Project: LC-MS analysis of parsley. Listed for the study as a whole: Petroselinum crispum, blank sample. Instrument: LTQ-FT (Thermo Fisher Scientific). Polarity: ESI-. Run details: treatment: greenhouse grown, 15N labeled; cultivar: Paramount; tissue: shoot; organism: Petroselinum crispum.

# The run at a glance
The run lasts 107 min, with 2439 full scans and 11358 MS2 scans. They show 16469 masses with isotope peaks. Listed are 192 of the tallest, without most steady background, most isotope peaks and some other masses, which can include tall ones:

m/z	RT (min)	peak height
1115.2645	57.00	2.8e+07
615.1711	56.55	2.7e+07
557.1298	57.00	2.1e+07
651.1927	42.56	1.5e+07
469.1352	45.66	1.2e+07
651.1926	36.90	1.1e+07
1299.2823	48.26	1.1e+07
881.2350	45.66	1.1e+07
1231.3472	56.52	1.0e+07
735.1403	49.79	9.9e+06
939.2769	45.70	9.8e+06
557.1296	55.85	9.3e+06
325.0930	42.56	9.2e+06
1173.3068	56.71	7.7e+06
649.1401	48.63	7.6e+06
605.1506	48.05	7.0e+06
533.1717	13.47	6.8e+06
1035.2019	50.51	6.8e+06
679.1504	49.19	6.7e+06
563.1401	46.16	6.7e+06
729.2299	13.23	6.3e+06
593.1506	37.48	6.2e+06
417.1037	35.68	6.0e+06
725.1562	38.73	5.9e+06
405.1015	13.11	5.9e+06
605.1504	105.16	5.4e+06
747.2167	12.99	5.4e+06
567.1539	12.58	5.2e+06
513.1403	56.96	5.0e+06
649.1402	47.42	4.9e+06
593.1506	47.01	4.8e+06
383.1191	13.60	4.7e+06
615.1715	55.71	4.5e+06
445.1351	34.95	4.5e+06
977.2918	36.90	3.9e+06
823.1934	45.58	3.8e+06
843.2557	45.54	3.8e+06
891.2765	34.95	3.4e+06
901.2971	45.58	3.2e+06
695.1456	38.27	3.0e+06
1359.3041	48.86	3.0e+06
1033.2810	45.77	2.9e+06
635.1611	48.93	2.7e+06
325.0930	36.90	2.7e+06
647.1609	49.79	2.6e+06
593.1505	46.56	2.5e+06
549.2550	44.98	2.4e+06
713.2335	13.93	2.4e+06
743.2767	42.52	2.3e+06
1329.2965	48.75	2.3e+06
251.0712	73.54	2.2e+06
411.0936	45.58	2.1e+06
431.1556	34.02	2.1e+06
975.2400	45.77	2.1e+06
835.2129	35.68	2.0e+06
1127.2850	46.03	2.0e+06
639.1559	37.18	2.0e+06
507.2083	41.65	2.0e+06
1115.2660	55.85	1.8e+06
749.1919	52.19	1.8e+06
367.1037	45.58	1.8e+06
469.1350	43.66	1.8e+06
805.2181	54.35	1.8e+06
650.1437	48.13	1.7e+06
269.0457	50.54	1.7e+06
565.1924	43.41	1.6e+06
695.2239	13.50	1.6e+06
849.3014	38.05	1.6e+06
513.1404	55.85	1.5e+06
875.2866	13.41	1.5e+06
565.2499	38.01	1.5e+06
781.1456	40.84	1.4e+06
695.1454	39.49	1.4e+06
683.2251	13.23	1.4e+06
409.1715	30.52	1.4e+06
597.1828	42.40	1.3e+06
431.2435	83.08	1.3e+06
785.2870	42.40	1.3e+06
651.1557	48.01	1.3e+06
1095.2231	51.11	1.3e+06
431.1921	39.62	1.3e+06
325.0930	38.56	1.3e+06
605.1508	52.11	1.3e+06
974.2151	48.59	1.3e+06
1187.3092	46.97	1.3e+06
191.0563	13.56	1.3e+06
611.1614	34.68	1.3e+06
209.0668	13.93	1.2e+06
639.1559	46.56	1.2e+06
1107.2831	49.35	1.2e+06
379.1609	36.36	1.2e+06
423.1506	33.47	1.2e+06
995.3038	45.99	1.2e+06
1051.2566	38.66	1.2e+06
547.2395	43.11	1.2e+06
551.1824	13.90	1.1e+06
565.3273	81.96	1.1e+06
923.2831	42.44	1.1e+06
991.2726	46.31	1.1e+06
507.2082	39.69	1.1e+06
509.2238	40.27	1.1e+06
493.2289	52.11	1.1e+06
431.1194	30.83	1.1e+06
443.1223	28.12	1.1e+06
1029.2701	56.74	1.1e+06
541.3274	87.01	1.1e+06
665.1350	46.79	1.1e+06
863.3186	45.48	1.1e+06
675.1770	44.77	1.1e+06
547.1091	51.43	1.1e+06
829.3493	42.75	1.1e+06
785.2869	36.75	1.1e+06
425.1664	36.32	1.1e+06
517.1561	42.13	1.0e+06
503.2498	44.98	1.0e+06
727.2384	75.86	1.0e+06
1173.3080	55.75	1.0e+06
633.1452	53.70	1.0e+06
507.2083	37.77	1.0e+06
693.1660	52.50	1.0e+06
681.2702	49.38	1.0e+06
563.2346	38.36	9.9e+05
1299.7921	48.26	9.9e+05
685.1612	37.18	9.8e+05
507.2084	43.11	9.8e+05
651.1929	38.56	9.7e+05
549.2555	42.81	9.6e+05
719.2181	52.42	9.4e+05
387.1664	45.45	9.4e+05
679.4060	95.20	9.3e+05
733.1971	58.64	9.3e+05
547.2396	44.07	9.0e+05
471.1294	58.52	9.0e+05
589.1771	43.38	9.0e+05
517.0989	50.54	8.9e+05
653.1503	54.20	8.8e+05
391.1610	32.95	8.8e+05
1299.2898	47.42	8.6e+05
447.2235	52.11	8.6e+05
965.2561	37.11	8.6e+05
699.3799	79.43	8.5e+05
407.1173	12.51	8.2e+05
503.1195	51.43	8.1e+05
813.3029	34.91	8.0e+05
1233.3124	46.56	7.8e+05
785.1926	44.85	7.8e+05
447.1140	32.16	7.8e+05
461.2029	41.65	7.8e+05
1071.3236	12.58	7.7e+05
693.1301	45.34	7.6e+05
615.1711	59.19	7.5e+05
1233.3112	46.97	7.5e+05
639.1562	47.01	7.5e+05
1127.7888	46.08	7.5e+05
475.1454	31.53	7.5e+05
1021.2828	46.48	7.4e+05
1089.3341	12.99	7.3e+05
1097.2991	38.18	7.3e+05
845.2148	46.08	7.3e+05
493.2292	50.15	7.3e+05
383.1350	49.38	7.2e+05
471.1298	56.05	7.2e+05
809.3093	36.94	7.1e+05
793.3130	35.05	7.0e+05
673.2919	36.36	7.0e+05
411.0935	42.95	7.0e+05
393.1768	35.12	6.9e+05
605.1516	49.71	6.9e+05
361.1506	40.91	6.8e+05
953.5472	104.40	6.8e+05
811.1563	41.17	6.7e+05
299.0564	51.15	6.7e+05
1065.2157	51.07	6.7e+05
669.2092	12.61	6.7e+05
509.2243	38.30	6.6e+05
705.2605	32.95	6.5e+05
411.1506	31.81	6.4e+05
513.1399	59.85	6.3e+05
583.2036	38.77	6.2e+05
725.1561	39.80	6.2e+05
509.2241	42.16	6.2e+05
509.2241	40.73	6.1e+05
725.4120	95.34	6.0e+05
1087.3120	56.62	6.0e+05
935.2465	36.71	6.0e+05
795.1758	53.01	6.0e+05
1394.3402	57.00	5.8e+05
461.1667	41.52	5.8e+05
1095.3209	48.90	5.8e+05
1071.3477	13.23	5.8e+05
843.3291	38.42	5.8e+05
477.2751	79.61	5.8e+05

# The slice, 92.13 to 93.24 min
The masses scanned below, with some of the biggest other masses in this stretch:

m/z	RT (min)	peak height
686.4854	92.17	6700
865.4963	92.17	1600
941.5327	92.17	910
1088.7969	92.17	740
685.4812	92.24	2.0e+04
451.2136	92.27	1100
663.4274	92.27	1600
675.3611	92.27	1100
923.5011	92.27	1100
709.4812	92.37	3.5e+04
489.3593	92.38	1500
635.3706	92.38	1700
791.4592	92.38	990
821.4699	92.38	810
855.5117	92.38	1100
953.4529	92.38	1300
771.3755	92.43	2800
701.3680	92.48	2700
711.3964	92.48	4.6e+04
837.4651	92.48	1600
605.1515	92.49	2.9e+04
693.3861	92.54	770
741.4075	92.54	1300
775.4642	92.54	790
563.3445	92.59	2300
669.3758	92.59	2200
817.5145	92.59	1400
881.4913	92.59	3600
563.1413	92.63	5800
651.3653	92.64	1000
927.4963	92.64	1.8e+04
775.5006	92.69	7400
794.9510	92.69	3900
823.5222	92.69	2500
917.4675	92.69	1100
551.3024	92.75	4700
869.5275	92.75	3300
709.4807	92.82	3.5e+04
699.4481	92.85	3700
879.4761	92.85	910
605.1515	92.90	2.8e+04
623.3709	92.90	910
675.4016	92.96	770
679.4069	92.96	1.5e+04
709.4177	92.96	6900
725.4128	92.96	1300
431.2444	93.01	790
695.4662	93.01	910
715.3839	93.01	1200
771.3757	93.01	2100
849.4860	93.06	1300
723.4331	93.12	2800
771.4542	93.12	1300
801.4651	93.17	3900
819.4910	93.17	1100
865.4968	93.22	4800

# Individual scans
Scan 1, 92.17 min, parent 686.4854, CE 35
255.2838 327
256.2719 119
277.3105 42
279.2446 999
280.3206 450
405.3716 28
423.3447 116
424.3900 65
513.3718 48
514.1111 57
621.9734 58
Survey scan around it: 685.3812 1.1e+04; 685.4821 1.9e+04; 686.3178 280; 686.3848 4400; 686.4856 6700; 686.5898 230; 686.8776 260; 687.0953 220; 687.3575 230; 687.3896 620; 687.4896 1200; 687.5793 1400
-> Ion formula probably C38H70O8P-. The selected precursor is its M+1 isotope peak.

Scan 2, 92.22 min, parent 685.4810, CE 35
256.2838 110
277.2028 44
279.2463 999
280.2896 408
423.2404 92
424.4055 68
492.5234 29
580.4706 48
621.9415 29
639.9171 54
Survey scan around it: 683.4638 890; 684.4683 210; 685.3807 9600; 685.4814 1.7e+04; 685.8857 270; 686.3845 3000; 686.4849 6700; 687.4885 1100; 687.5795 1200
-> Ion formula probably C38H70O8P-. A better scan would help confirm this. (p = 0.73).
Annotated peaks: 277.2028 C14H29O5-

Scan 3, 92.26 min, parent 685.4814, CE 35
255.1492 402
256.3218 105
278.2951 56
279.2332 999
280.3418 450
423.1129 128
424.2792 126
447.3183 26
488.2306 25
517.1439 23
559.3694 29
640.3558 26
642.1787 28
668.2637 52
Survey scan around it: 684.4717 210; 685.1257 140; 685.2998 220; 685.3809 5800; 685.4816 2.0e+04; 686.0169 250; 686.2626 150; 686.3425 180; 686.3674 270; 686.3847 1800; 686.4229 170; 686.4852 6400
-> Likely CCCCCC=CCC=CCCCCCCCC(=O)OC(COC(=O)CCCCCCCCCCCCCCC)COP(=O)(O)OC or a close isomer (C38H71O8P, [M-H]-).

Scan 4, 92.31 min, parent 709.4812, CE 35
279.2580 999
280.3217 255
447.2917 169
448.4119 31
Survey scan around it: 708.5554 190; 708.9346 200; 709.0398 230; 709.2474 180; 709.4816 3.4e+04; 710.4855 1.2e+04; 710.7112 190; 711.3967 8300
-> Ion formula probably C40H70O8P-. A better scan would help confirm this. Much of the strong signal is not assigned to this ion.

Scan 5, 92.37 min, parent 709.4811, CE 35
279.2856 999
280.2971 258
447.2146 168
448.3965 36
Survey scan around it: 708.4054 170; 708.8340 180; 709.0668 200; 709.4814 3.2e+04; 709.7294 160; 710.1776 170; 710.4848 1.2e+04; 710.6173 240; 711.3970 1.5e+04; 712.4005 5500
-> Ion formula probably C40H70O8P-. A better scan would help confirm this. Much of the strong signal is not assigned to this ion.

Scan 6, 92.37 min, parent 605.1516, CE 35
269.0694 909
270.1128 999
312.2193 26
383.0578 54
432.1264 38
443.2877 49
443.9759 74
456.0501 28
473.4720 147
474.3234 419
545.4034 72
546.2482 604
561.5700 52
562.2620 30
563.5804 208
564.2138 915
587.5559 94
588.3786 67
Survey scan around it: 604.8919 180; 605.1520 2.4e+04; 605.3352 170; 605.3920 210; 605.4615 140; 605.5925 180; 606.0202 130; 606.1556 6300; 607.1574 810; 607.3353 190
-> Ion formula probably C28H29O15-. A better scan would help confirm this. Much of the strong signal is not assigned to this ion.

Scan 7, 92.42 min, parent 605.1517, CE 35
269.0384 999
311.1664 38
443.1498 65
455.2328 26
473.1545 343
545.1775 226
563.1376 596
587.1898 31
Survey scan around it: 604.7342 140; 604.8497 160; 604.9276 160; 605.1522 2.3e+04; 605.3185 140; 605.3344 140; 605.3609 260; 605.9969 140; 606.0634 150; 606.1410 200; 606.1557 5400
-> Ion formula probably C28H29O15-. A better scan would help confirm this.

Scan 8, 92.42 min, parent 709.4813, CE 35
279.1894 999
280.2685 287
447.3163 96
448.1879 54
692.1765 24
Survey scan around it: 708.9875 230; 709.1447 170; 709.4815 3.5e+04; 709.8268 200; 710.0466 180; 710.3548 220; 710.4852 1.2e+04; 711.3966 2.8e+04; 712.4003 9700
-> Ion formula probably C40H70O8P-. A better scan would help confirm this. (p = 0.73).
Chance of each structure for C40H71O8P [M-H]-: CCCCC=CCC=CCCCCCCCC(=O)OCC(COP(=O)(O)OCC)OC(=O)CCCCCCCC=CCC=CCCCCC, p=0.06 | CCCCCC=CCC=CCCCCCCCC(=O)OCC(COP(=O)(O)OC)OC(=O)CCCCCCCC=CCC=CCCCCC, p=0.04 | something else, p=0.90

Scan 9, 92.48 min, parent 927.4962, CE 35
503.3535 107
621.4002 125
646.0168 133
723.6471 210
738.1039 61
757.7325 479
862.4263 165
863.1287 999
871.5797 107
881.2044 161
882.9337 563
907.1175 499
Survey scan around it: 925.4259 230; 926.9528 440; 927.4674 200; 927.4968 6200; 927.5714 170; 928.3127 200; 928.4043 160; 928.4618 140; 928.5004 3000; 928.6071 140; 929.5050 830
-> Ion formula probably C47H75O18-. Much of the strong signal is not assigned to this ion.

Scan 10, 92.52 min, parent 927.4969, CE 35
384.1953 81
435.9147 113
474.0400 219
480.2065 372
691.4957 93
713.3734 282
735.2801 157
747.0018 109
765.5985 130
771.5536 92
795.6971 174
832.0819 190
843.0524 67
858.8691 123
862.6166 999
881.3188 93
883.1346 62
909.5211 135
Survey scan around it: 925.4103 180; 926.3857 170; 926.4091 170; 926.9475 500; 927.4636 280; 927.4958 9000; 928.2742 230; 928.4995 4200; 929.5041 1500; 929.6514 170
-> Ion formula probably C47H75O18-. A better scan would help confirm this. Much of the strong signal is not assigned to this ion.

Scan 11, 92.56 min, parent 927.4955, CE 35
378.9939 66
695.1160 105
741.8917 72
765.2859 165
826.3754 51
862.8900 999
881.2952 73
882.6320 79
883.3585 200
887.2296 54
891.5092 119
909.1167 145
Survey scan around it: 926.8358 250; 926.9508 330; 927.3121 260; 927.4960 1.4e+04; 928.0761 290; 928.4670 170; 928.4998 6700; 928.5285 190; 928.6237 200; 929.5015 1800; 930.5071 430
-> Ion formula probably C47H75O18-. A better scan would help confirm this. Much of the strong signal is not assigned to this ion.

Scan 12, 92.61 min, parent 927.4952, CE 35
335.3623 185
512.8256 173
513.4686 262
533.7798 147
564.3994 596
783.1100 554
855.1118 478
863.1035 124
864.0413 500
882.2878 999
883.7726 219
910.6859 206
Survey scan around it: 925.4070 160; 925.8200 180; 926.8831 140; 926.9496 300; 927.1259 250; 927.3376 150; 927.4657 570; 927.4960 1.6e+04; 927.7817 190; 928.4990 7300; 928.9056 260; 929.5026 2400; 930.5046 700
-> Ion formula probably C47H75O18-. A better scan would help confirm this. Much of the strong signal is not assigned to this ion.

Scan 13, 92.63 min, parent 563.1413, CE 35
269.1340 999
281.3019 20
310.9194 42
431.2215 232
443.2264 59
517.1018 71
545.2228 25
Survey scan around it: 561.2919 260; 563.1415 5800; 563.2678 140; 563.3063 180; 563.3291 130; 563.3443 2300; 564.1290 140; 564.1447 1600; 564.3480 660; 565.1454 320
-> Ion formula probably C26H27O14-. A better scan would help confirm this. (p = 0.88).
Annotated peaks: 269.1340 C21H17-

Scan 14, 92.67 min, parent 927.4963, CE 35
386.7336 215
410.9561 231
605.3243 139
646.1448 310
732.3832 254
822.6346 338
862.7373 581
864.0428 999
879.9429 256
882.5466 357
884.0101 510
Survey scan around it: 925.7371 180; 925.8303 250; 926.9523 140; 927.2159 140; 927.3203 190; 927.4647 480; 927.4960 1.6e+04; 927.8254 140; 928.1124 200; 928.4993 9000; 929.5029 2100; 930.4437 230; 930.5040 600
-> Ion formula probably C47H75O18-. A better scan would help confirm this. Much of the strong signal is not assigned to this ion.

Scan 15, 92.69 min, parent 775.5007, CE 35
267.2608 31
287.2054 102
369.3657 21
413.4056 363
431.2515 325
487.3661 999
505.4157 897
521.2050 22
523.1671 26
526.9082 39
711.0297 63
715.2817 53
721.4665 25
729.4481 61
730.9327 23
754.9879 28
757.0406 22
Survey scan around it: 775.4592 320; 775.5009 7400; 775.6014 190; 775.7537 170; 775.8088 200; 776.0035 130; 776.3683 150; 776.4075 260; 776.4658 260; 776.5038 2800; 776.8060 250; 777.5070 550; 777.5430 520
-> Ion formula probably C44H71O11-. A better scan would help confirm this.

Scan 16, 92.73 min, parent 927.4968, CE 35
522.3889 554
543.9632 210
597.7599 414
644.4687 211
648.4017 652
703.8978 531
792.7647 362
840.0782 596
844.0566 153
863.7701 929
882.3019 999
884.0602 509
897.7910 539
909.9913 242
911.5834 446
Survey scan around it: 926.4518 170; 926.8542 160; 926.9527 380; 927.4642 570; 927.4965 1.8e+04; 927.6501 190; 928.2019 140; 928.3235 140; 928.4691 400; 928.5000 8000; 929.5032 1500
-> Ion formula probably C47H75O18-. A better scan would help confirm this. Much of the strong signal is not assigned to this ion.

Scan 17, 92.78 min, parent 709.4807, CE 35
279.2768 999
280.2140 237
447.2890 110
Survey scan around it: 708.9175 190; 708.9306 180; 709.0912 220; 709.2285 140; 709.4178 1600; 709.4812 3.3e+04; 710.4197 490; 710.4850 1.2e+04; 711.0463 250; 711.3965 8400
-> Ion formula probably C40H70O8P-. A better scan would help confirm this. Much of the strong signal is not assigned to this ion.

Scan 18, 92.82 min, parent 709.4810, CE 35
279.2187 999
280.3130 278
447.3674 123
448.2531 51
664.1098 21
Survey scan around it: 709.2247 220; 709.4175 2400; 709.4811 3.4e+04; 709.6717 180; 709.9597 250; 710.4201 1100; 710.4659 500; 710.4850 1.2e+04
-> Ion C40H70O8P-, likely [M-H]- of C40H71O8P; structure open. (p = 0.80). Class: Glycerophospholipids. A better scan would help confirm this.
Annotated peaks: 279.2187 C14H31O5-

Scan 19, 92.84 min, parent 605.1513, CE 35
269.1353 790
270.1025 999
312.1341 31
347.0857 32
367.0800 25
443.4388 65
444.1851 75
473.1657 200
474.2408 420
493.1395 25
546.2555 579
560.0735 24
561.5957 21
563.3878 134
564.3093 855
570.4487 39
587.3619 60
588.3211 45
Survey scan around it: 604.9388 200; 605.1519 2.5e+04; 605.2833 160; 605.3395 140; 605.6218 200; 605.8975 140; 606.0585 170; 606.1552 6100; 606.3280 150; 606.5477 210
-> Ion formula probably C28H29O15-. A better scan would help confirm this. Much of the strong signal is not assigned to this ion.

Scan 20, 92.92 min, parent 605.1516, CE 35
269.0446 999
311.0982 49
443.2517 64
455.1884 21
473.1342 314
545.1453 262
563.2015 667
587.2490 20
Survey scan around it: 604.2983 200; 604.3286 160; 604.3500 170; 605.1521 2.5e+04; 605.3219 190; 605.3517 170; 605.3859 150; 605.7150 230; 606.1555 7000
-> Ion formula probably C28H29O15-. A better scan would help confirm this.

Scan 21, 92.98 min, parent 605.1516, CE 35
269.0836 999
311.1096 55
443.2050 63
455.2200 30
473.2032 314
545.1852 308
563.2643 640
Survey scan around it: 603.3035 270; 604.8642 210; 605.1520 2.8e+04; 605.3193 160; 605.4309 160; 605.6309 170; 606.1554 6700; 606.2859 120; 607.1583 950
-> Ion formula probably C28H29O15-. A better scan would help confirm this. Much of the strong signal is not assigned to this ion.

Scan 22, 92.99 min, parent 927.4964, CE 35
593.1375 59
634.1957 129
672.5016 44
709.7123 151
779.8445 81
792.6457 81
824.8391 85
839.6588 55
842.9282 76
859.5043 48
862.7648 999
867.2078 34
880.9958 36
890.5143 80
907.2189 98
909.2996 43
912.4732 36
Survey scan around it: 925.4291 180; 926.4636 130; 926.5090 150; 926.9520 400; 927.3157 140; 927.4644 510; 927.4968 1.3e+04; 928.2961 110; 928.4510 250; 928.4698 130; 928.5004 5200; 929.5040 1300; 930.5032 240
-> Ion formula probably C47H75O18-. A better scan would help confirm this. Much of the strong signal is not assigned to this ion.

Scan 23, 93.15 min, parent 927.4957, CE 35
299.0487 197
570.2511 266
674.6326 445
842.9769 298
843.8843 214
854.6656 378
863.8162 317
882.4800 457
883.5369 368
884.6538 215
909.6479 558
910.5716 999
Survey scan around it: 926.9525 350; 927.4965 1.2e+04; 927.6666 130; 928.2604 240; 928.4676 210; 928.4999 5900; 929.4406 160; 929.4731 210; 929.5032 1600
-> Ion formula probably C47H75O18-. A better scan would help confirm this. Much of the strong signal is not assigned to this ion.

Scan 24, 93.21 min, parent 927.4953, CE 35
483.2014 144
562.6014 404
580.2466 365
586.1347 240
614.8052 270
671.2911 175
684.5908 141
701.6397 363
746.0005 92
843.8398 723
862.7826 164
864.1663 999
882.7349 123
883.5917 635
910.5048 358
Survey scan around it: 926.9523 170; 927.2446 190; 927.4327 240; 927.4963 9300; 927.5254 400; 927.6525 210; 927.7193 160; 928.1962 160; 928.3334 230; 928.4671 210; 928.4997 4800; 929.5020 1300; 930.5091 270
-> Ion formula probably C47H75O18-. Much of the strong signal is not assigned to this ion.

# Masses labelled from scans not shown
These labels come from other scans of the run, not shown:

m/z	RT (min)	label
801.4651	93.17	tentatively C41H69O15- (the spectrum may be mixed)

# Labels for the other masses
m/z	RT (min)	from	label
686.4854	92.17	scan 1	perhaps an isotope peak of C38H70O8P-
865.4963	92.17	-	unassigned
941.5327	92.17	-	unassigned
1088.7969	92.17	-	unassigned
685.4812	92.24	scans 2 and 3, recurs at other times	likely CCCCCC=CCC=CCCCCCCCC(=O)OC(COC(=O)CCCCCCCCCCCCCCC)COP(=O)(O)OC or an isomer, C38H71O8P [M-H]- (perhaps background, or a peak's tail)
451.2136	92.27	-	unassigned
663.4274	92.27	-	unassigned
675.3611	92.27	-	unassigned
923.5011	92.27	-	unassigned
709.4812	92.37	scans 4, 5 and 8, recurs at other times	tentatively C40H70O8P- (the spectrum may be mixed) (perhaps background, or a peak's tail)
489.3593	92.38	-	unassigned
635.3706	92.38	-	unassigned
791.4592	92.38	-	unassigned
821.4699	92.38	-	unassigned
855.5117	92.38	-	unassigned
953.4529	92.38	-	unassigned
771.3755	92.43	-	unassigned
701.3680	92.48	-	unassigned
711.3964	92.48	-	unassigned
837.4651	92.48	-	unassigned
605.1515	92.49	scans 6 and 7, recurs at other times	tentatively C28H29O15- (the spectrum may be mixed) (perhaps background, or a peak's tail)
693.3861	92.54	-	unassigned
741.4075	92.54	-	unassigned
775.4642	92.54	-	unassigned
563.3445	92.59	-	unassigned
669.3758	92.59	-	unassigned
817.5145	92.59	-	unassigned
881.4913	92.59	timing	probably [M-H]- of the molecule that gives 927.4963 (tentatively C46H74O16)
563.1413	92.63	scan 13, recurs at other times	tentatively C26H27O14- (perhaps background, or a peak's tail)
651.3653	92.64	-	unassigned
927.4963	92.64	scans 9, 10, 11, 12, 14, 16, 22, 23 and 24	tentatively C47H75O18- (the spectrum may be mixed), which with 881.4913 and 917.4675 fits [M+HCOO]- of C46H74O16
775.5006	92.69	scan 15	tentatively C44H71O11-
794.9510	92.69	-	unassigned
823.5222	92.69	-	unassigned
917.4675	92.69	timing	probably [M+Cl]- of the molecule that gives 927.4963 (tentatively C46H74O16)
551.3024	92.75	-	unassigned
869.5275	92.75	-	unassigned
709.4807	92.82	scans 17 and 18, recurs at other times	probably C40H71O8P [M-H]- (perhaps background, or a peak's tail)
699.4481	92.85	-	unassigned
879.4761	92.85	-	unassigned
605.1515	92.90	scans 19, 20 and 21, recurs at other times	tentatively C28H29O15- (the spectrum may be mixed) (perhaps background, or a peak's tail)
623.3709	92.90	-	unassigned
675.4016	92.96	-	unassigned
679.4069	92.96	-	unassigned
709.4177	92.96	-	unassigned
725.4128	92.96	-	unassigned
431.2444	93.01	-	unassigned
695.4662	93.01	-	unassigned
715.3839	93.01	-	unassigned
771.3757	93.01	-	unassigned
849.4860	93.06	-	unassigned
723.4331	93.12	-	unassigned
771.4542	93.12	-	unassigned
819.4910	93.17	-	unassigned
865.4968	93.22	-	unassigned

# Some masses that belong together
- At 92.64 min, 3 masses probably come from one molecule, C46H74O16: 927.4963 [M+HCOO]-, 881.4913 [M-H]- and 917.4675 [M+Cl]-.